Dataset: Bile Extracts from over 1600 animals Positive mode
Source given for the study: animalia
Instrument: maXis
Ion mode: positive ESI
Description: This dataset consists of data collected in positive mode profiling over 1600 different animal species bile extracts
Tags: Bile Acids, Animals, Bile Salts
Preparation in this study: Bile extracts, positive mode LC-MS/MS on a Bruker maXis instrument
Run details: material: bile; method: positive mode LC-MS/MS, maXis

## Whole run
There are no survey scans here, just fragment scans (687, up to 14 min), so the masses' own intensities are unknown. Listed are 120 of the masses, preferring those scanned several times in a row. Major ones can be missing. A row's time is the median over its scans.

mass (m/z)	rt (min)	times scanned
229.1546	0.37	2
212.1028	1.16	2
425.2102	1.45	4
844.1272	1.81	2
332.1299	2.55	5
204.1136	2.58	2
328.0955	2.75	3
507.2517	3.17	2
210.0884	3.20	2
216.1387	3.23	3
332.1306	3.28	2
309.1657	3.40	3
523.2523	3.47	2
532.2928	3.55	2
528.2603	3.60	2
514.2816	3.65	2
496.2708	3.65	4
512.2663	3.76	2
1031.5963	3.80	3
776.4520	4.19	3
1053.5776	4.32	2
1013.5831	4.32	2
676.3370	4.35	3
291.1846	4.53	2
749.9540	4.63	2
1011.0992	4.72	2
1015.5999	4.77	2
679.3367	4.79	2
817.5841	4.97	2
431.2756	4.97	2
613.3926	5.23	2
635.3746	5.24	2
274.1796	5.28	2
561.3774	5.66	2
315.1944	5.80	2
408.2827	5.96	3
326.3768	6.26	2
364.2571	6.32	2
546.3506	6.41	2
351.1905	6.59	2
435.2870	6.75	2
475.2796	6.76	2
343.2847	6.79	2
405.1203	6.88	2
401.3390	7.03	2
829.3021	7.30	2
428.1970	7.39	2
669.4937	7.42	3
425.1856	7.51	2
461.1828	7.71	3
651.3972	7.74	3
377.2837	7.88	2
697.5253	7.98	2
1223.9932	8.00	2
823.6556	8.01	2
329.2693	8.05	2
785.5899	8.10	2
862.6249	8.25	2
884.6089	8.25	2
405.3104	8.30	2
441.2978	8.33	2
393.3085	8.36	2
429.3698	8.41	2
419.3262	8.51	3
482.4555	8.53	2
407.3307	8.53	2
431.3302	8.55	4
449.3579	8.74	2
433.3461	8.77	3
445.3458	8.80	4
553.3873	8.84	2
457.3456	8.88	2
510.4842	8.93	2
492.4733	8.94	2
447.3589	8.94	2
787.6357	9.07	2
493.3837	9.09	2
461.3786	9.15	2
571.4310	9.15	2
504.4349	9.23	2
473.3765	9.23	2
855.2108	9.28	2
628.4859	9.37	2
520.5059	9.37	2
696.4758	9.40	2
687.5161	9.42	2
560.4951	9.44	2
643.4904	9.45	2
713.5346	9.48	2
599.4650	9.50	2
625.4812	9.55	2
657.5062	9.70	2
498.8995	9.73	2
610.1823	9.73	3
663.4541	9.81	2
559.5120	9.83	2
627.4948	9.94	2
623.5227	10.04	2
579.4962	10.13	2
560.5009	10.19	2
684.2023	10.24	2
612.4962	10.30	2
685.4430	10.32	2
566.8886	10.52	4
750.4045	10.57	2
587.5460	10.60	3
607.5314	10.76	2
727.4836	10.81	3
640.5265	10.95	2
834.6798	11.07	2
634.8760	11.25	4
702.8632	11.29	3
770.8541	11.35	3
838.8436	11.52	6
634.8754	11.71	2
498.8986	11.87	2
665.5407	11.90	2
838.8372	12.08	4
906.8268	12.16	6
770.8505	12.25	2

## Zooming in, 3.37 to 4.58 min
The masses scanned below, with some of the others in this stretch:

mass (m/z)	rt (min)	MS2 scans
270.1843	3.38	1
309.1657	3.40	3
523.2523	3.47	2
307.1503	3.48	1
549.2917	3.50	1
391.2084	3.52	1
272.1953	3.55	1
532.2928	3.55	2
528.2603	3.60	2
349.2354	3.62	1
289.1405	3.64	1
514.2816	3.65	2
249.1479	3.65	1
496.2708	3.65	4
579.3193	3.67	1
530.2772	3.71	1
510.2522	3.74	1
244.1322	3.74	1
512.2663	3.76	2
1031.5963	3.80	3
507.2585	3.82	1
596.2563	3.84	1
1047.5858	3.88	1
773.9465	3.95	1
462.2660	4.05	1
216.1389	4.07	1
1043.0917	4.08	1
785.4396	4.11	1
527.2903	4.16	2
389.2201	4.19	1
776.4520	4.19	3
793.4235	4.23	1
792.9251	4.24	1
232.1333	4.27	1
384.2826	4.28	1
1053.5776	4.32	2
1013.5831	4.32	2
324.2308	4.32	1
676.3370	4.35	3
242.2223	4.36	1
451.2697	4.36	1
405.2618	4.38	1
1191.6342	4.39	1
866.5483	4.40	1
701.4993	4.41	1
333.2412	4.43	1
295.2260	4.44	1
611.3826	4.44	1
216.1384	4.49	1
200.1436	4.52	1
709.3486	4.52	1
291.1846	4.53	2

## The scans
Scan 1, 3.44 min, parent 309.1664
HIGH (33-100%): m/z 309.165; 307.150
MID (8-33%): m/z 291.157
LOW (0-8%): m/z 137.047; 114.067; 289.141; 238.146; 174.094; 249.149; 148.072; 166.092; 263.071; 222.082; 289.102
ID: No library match. Formula: undetermined. Mass differences fit H2O to 291.157.

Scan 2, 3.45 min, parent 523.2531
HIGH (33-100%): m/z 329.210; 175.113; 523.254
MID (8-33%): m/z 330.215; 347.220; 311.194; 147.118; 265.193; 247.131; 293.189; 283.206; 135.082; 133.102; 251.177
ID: Best ion formula, uncertain: C27H39O10+.
Peak assignments: 523.254 = C27H39O10+ (precursor) | 347.220 = C21H31O4+ | 329.210 = C21H29O3+ | 293.189 = C21H25O+ | 283.206 = C20H27O+ | 265.193 = C20H25+ | 251.177 = C19H23+ | 247.131 = C15H19O3+ | 175.113 = C12H15O+ | 133.102 = C10H13+

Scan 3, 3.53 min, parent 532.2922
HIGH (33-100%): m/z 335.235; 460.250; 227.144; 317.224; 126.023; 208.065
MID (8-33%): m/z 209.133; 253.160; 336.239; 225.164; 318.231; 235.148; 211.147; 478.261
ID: C26H46NO8S+; most likely C26H45NO8S as [M+H]+. No structure assigned.
Peak assignments: 478.261 = C26H40NO5S+ (loss of 3 H2O) | 460.250 = C26H38NO4S+ | 335.235 = C24H31O+ | 317.224 = C24H29+ | 235.148 = C18H19+ | 227.144 = C16H19O+ | 225.164 = C17H21+ | 211.147 = C16H19+ | 209.133 = C16H17+ | 208.065 = C7H14NO4S+ | 126.023 = C2H8NO3S+
Possible structures for C26H45NO8S [M+H]+ (probability): CC(CCC(=O)NCCS(=O)(=O)O)C1CCC2(O)C3C(O)CC4CC(O)CC(O)C4(C)C3CCC12C, p=0.04 | CC(CCC(=O)NCCS(=O)(=O)O)C1CCC2C3C(O)C(O)C4CC(O)CCC4(C)C3CC(O)C12C (in silico), p=0.03 | CC(CCC(=O)NCCS(=O)(=O)O)C1CCC2C3C(O)CC4CC(O)CC(O)C4(C)C3CC(O)C12C (in silico), p=0.03 | something else, p=0.90

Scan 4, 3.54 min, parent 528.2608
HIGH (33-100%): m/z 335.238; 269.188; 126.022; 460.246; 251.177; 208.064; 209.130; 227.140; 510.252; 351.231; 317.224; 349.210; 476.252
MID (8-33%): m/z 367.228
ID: Best ion formula, uncertain: C26H42NO8S+. Likely class: Steroids and steroid derivatives.
Peak assignments: 510.252 = C26H40NO7S+ (loss of H2O) | 351.231 = C24H31O2+ | 317.224 = C24H29+ | 269.188 = C19H25O+ | 209.130 = C16H17+ | 208.064 = C7H14NO4S+ | 126.022 = C2H8NO3S+

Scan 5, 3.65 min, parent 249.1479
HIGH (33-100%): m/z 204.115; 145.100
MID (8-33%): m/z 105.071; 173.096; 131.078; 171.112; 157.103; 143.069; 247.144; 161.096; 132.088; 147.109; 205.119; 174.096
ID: Composition C15H21O3+; not identified further.
Peak assignments: 173.096 = C12H13O+ (loss of C3H8O2) | 161.096 = C11H13O+ (loss of C4H8O2) | 145.100 = C11H13+ | 143.069 = C7H11O3+ | 105.071 = C8H9+
Possible structures for C15H20O3 [M+H]+ (probability): CC1=C2C(=CC(C)(C)C2O)C(=O)C(C)(O)C12CC2, p=0.22 | C=C1C(=O)OC2CC(C)C(CCC(C)=O)=CCC12, p=0.06 | something else, p=0.72

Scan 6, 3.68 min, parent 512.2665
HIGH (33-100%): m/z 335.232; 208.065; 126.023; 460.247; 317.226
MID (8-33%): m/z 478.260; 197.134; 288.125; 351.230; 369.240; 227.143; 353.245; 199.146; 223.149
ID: Composition C26H42NO7S+; not identified further. A better scan would help confirm this.
Peak assignments: 369.240 = C24H33O3+ | 353.245 = C24H33O2+ | 351.230 = C24H31O2+ | 317.226 = C24H29+ | 288.125 = C13H22NO4S+ | 227.143 = C16H19O+ | 223.149 = C17H19+ | 208.065 = C7H14NO4S+ | 197.134 = C15H17+ | 126.023 = C2H8NO3S+

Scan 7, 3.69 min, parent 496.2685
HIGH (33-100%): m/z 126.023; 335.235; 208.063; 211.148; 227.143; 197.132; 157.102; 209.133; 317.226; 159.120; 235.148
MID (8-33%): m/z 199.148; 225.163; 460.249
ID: Composition C26H42NO6S+; not identified further. Likely class: Steroids and steroid derivatives.
Peak assignments: 460.249 = C26H38NO4S+ (loss of 2 H2O) | 335.235 = C24H31O+ | 317.226 = C24H29+ | 235.148 = C18H19+ | 227.143 = C16H19O+ | 225.163 = C17H21+ | 211.148 = C16H19+ | 209.133 = C16H17+ | 208.063 = C7H14NO4S+ | 199.148 = C15H19+ | 197.132 = C15H17+ | 159.120 = C9H19S+ | 157.102 = C12H13+ | 126.023 = C2H8NO3S+

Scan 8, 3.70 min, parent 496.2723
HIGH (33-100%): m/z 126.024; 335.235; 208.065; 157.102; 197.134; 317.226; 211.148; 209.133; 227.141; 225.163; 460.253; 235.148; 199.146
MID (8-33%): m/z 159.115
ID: Composition C26H42NO6S+; not identified further. Likely class: Steroids and steroid derivatives.
Peak assignments: 460.253 = C26H38NO4S+ (loss of 2 H2O) | 335.235 = C24H31O+ | 317.226 = C24H29+ | 235.148 = C18H19+ | 227.141 = C16H19O+ | 225.163 = C17H21+ | 211.148 = C16H19+ | 209.133 = C16H17+ | 208.065 = C7H14NO4S+ | 199.146 = C15H19+ | 197.134 = C12H21S+ | 157.102 = C12H13+

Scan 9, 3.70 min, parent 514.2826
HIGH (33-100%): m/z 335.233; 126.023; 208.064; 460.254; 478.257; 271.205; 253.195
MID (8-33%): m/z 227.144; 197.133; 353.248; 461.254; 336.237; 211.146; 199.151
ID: C26H44NO7S+; most likely C26H43NO7S as [M+H]+. No structure assigned.
Peak assignments: 461.254 = C23H41O7S+ (loss of C3H3N) | 460.254 = C26H38NO4S+ (loss of 3 H2O) | 271.205 = C19H27O+ | 253.195 = C19H25+ | 211.146 = C16H19+ | 208.064 = C7H14NO4S+ | 199.151 = C12H23S+ | 197.133 = C15H17+ | 126.023 = C2H8NO3S+
Possible structures for C26H43NO7S [M+H]+ (probability): 7-oxo-taurodeoxycholate, CC(CCC(=O)NCCS(=O)(=O)O)C1CCC2C3C(=O)CC4CC(O)CCC4(C)C3CC(O)C12C, p=0.11 | CC(CCC(=O)NCCS(=O)(=O)O)C1CCC2C3C(=O)C(O)C4CC(O)CCC4(C)C3CCC12C (in silico), p=0.06 | something else, p=0.83

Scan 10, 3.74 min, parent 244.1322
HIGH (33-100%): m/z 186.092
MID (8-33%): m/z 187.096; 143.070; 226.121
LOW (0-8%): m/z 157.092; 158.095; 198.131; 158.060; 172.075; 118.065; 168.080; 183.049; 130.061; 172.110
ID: C15H18NO2+; most likely C15H17NO2 as [M+H]+. No structure assigned. Likely class: Quinolines and derivatives.
Peak assignments: 226.121 = C15H16NO+ (loss of H2O) | 186.092 = C12H12NO+ (loss of C3H6O) | 172.075 = C11H10NO+ (loss of C4H8O) | 158.060 = C10H8NO+ (loss of C5H10O) | 118.065 = C8H8N+

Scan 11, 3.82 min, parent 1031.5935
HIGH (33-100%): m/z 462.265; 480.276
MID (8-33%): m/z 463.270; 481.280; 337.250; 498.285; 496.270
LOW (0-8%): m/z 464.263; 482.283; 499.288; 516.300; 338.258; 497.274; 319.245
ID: Composition C52H91N2O14S2+; not identified further. Likely class: Steroids and steroid derivatives.

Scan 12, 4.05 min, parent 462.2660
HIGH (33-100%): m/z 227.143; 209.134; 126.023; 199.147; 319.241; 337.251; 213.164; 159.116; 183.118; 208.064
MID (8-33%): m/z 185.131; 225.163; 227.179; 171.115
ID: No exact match. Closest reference: Taurodeoxycholic acid, CC(CCC(=O)NCCS(=O)(=O)O)C1CCC2C3CCC4CC(O)CCC4(C)C3CC(O)C12C ([M+H-2H2O]+ 464.2829), shifted by -2.0157 (-H2). 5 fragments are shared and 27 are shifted. Ion formula C26H40NO4S+. The formula is firmer than the structure.
Peak assignments: 337.251 = C24H33O+ | 319.241 = C24H31+ | 227.179 = C17H23+ | 227.143 = C16H19O+ | 225.163 = C17H21+ | 213.164 = C16H21+ | 208.064 = C7H14NO4S+ | 199.147 = C15H19+ | 185.131 = C14H17+ | 159.116 = C12H15+ | 126.023 = C2H8NO3S+

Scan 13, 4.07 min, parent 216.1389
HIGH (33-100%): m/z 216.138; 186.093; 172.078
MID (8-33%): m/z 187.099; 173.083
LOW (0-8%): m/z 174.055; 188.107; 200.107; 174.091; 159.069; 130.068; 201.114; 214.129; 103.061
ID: C14H18NO+; most likely C14H17NO as [M+H]+. No structure assigned. Likely class: Quinolines and derivatives.
Peak assignments: 216.138 = C14H18NO+ (precursor) | 200.107 = C13H14NO+ (loss of CH4) | 188.107 = C12H14NO+ (loss of C2H4) | 186.093 = C12H12NO+ (loss of C2H6) | 174.091 = C11H12NO+ (loss of C3H6)

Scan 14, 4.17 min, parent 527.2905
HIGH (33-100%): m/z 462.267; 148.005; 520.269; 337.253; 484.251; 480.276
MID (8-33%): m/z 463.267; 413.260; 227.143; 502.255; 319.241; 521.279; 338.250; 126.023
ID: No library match. Formula: undetermined.

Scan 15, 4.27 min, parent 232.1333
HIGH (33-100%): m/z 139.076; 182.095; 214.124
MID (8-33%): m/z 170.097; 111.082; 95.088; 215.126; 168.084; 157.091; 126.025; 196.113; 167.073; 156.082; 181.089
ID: Best ion formula, uncertain: C14H18NO2+.
Peak assignments: 214.124 = C14H16NO+ (loss of H2O) | 196.113 = C14H14N+ (loss of 2 H2O) | 182.095 = C13H12N+ | 170.097 = C12H12N+ (loss of C2H6O2) | 139.076 = C8H11O2+ (loss of C6H7N)

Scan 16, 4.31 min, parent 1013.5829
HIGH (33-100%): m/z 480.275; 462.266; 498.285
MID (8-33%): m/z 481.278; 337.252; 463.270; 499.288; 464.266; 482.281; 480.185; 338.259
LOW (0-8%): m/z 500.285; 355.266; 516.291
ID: Best ion formula, uncertain: C52H89N2O13S2+. Another ion of the same compound would help confirm this.

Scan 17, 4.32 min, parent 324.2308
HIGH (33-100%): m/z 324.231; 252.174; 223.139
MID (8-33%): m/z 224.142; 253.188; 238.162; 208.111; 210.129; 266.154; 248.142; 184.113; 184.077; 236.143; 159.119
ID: Best ion formula, uncertain: C22H30NO+.

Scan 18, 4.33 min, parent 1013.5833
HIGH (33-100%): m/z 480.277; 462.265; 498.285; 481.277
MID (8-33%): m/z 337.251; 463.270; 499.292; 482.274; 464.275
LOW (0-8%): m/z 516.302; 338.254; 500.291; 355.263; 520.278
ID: Best ion formula, uncertain: C52H89N2O13S2+. Another ion of the same compound would help confirm this.

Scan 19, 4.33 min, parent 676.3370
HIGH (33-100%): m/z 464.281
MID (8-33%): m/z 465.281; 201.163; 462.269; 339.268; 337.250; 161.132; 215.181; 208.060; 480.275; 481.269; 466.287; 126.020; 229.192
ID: Best ion formula, uncertain: C32H54NO12S+.
Peak assignments: 339.268 = C24H35O+ | 337.250 = C24H33O+ | 208.060 = C10H10NO4+ | 201.163 = C15H21+ | 161.132 = C12H17+ | 126.020 = C2H8NO3S+
Possible structures for C32H53NO12S [M+H]+ (probability): CC(CCC(=O)NCCS(=O)(=O)O)C1CCC2C3CCC4CC(OC5OC(C(=O)O)C(O)C(O)C5O)CCC4(C)C3CC(O)C12C, p=0.17 | CC(CCC(=O)NCCS(=O)(=O)O)C1CCC2C3CC(O)C4CC(OC5OC(C(=O)O)C(O)C(O)C5O)CCC4(C)C3CCC12C, p=0.07 | CC(CCC(=O)NCCS(=O)(=O)O)C1CCC2C3C(O)CC4CC(OC5OC(C(=O)O)C(O)C(O)C5O)CCC4(C)C3CCC12C (in silico), p=0.06 | something else, p=0.70

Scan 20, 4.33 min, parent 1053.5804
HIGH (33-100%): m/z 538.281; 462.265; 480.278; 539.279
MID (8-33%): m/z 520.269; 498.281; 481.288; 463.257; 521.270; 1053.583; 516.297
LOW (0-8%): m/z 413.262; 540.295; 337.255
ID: Composition C52H90N2NaO14S2+; not identified further. Much of the strong signal is not assigned to this ion.

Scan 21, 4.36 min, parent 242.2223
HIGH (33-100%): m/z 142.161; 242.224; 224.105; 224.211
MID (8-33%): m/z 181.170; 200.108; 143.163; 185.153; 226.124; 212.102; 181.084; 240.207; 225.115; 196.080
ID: Best ion formula, uncertain: C13H28N3O+. A better scan would help confirm this. Much of the strong signal is not assigned to this ion.

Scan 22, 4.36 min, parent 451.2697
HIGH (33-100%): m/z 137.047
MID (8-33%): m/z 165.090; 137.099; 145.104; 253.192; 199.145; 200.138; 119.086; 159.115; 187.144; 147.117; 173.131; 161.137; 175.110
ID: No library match. Formula: undetermined. Small ions: 147.117 C11H15+, 119.086 C9H11+.

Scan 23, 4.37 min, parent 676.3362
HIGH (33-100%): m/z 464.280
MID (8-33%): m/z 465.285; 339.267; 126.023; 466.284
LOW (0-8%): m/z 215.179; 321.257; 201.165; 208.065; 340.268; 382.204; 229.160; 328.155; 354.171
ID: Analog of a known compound (CC(CCC(=O)O)C1CCC2C3CCC4CC(OC5OC(C(=O)O)C(O)C(O)C5O)CCC4(C)C3CC(O)C12C); mass difference +107.0041, +C2H5NO2S. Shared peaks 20, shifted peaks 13. Ion C32H54NO12S+, neutral C32H53NO12S. Most simply taurine added as an amide, position undetermined. The link is tentative.
Peak assignments: 339.267 = C24H35O+ | 321.257 = C24H33+ | 215.179 = C16H23+

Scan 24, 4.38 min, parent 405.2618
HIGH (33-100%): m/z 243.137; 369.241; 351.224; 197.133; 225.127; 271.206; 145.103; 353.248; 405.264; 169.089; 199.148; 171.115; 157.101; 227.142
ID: Composition C24H37O5+; not identified further. Likely class: Steroids and steroid derivatives.
Peak assignments: 405.264 = C24H37O5+ (precursor) | 369.241 = C24H33O3+ (loss of 2 H2O) | 271.206 = C19H27O+ | 243.137 = C16H19O2+ | 227.142 = C16H19O+ | 199.148 = C15H19+ | 197.133 = C15H17+ | 171.115 = C13H15+ | 157.101 = C12H13+

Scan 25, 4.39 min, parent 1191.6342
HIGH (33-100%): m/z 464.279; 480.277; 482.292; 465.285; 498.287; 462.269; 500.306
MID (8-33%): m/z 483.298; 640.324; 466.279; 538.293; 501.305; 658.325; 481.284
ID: Best ion formula, uncertain: C60H96NaO22+. Another ion of the same compound would help confirm this.

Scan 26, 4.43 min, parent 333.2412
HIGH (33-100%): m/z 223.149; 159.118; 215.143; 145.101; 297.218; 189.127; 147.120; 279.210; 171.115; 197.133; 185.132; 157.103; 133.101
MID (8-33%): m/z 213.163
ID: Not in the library, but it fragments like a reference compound (CC(CCC(=O)O)C1CCC2C3C(=O)CC4CC(=O)CCC4(C)C3CCC12C) offset by -56.0262 = -C3H4O. (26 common, 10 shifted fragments) So [M+H]+ of C21H32O3. The scaffold is a hypothesis.
Peak assignments: 297.218 = C21H29O+ (loss of 2 H2O) | 279.210 = C21H27+ (loss of 3 H2O) | 215.143 = C15H19O+ | 213.163 = C16H21+ | 189.127 = C13H17O+ | 185.132 = C14H17+ | 171.115 = C13H15+ | 159.118 = C12H15+ | 145.101 = C11H13+ | 133.101 = C10H13+

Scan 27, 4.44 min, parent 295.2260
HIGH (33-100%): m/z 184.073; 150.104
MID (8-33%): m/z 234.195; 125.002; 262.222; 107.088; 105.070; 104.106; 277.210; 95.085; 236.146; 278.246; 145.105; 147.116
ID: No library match. Formula: undetermined. Small ions: 105.070 C8H9+, 104.106 C5H14NO+. Often a marker: 104.106 (choline); isomers are possible.

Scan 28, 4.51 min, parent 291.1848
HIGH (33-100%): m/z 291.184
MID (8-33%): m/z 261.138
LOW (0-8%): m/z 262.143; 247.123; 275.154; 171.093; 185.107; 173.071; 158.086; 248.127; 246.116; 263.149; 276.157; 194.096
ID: Best ion formula, uncertain: C20H23N2+.
Peak assignments: 291.184 = C20H23N2+ (precursor) | 275.154 = C19H19N2+ (loss of CH4) | 261.138 = C18H17N2+ (loss of C2H6) | 247.123 = C17H15N2+ (loss of C3H8) | 185.107 = C12H13N2+

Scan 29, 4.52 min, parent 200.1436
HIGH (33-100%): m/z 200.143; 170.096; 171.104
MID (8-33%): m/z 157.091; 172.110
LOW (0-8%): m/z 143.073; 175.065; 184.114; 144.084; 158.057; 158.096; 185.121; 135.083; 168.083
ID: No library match. Ranked ion formulas (unconfirmed): C14H18N+ 0.84. If right, neutral C14H17N, [M+H]+. Small ions: 170.096 C12H12N+.

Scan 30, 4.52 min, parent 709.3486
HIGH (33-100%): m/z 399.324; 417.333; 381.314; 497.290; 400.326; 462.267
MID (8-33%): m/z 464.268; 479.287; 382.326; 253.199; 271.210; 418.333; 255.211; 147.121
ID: Best ion formula, uncertain: C33H57O14S+. Likely class: Steroids and steroid derivatives.
Peak assignments: 479.287 = C23H43O10+ | 417.333 = C27H45O3+ | 399.324 = C27H43O2+ | 381.314 = C27H41O+ | 271.210 = C16H31OS+ | 255.211 = C19H27+ | 253.199 = C16H29S+ | 147.121 = C8H19S+

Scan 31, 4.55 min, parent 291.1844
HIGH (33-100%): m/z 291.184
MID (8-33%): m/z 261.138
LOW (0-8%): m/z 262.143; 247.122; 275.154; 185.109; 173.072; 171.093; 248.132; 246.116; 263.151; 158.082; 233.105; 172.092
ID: Best ion formula, uncertain: C20H23N2+.
Peak assignments: 291.184 = C20H23N2+ (precursor) | 275.154 = C19H19N2+ (loss of CH4) | 261.138 = C18H17N2+ (loss of C2H6) | 247.122 = C17H15N2+ (loss of C3H8) | 233.105 = C16H13N2+ (loss of C4H10) | 171.093 = C11H11N2+

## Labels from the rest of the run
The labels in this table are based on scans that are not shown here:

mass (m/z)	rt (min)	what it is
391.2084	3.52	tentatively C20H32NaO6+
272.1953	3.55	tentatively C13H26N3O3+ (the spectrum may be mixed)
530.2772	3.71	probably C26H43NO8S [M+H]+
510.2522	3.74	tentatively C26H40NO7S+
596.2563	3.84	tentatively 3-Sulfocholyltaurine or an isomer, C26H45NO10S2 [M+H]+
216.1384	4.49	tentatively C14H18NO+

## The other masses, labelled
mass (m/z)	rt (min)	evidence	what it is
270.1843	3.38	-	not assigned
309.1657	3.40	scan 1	not assigned
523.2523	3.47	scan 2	tentatively C27H39O10+
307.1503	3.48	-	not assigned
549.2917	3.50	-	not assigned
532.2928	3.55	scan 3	probably C26H45NO8S [M+H]+
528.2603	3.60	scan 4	tentatively C26H42NO8S+
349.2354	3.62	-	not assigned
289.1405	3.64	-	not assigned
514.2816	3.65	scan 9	probably C26H43NO7S [M+H]+
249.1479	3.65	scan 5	C15H21O3+
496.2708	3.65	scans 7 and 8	C26H42NO6S+
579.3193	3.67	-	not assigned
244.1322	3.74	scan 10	probably C15H17NO2 [M+H]+
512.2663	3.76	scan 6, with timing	probably [M+H-H2O]+ of the molecule that gives 530.2772 (C26H43NO8S)
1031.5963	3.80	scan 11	C52H91N2O14S2+
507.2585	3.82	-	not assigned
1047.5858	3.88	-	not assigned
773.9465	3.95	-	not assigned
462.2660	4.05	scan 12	C26H40NO4S+
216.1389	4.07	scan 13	probably C14H17NO [M+H]+
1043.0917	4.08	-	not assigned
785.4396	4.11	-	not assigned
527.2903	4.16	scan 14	not assigned
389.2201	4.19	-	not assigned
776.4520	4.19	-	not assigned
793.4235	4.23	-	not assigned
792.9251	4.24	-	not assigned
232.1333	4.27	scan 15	tentatively C14H18NO2+
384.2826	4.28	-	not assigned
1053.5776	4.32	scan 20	probably C52H90N2NaO14S2+ (the spectrum may be mixed)
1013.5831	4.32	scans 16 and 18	tentatively C52H89N2O13S2+
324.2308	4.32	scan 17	tentatively C22H30NO+
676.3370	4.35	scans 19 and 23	tentatively C32H54NO12S+
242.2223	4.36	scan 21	tentatively C13H28N3O+ (the spectrum may be mixed)
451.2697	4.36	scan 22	not assigned
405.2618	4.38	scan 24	C24H37O5+
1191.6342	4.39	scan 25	tentatively C60H96NaO22+
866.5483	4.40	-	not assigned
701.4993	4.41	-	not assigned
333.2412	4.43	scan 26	probably C21H32O3 [M+H]+
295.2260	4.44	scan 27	not assigned
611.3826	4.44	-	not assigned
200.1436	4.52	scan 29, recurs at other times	not assigned (perhaps background, or a peak's tail)
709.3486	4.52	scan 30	tentatively C33H57O14S+
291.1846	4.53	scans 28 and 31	tentatively C20H23N2+

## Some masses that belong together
- At 3.71 min, 2 masses probably come from one molecule, C26H43NO8S: 530.2772 [M+H]+ and 512.2663 [M+H-H2O]+.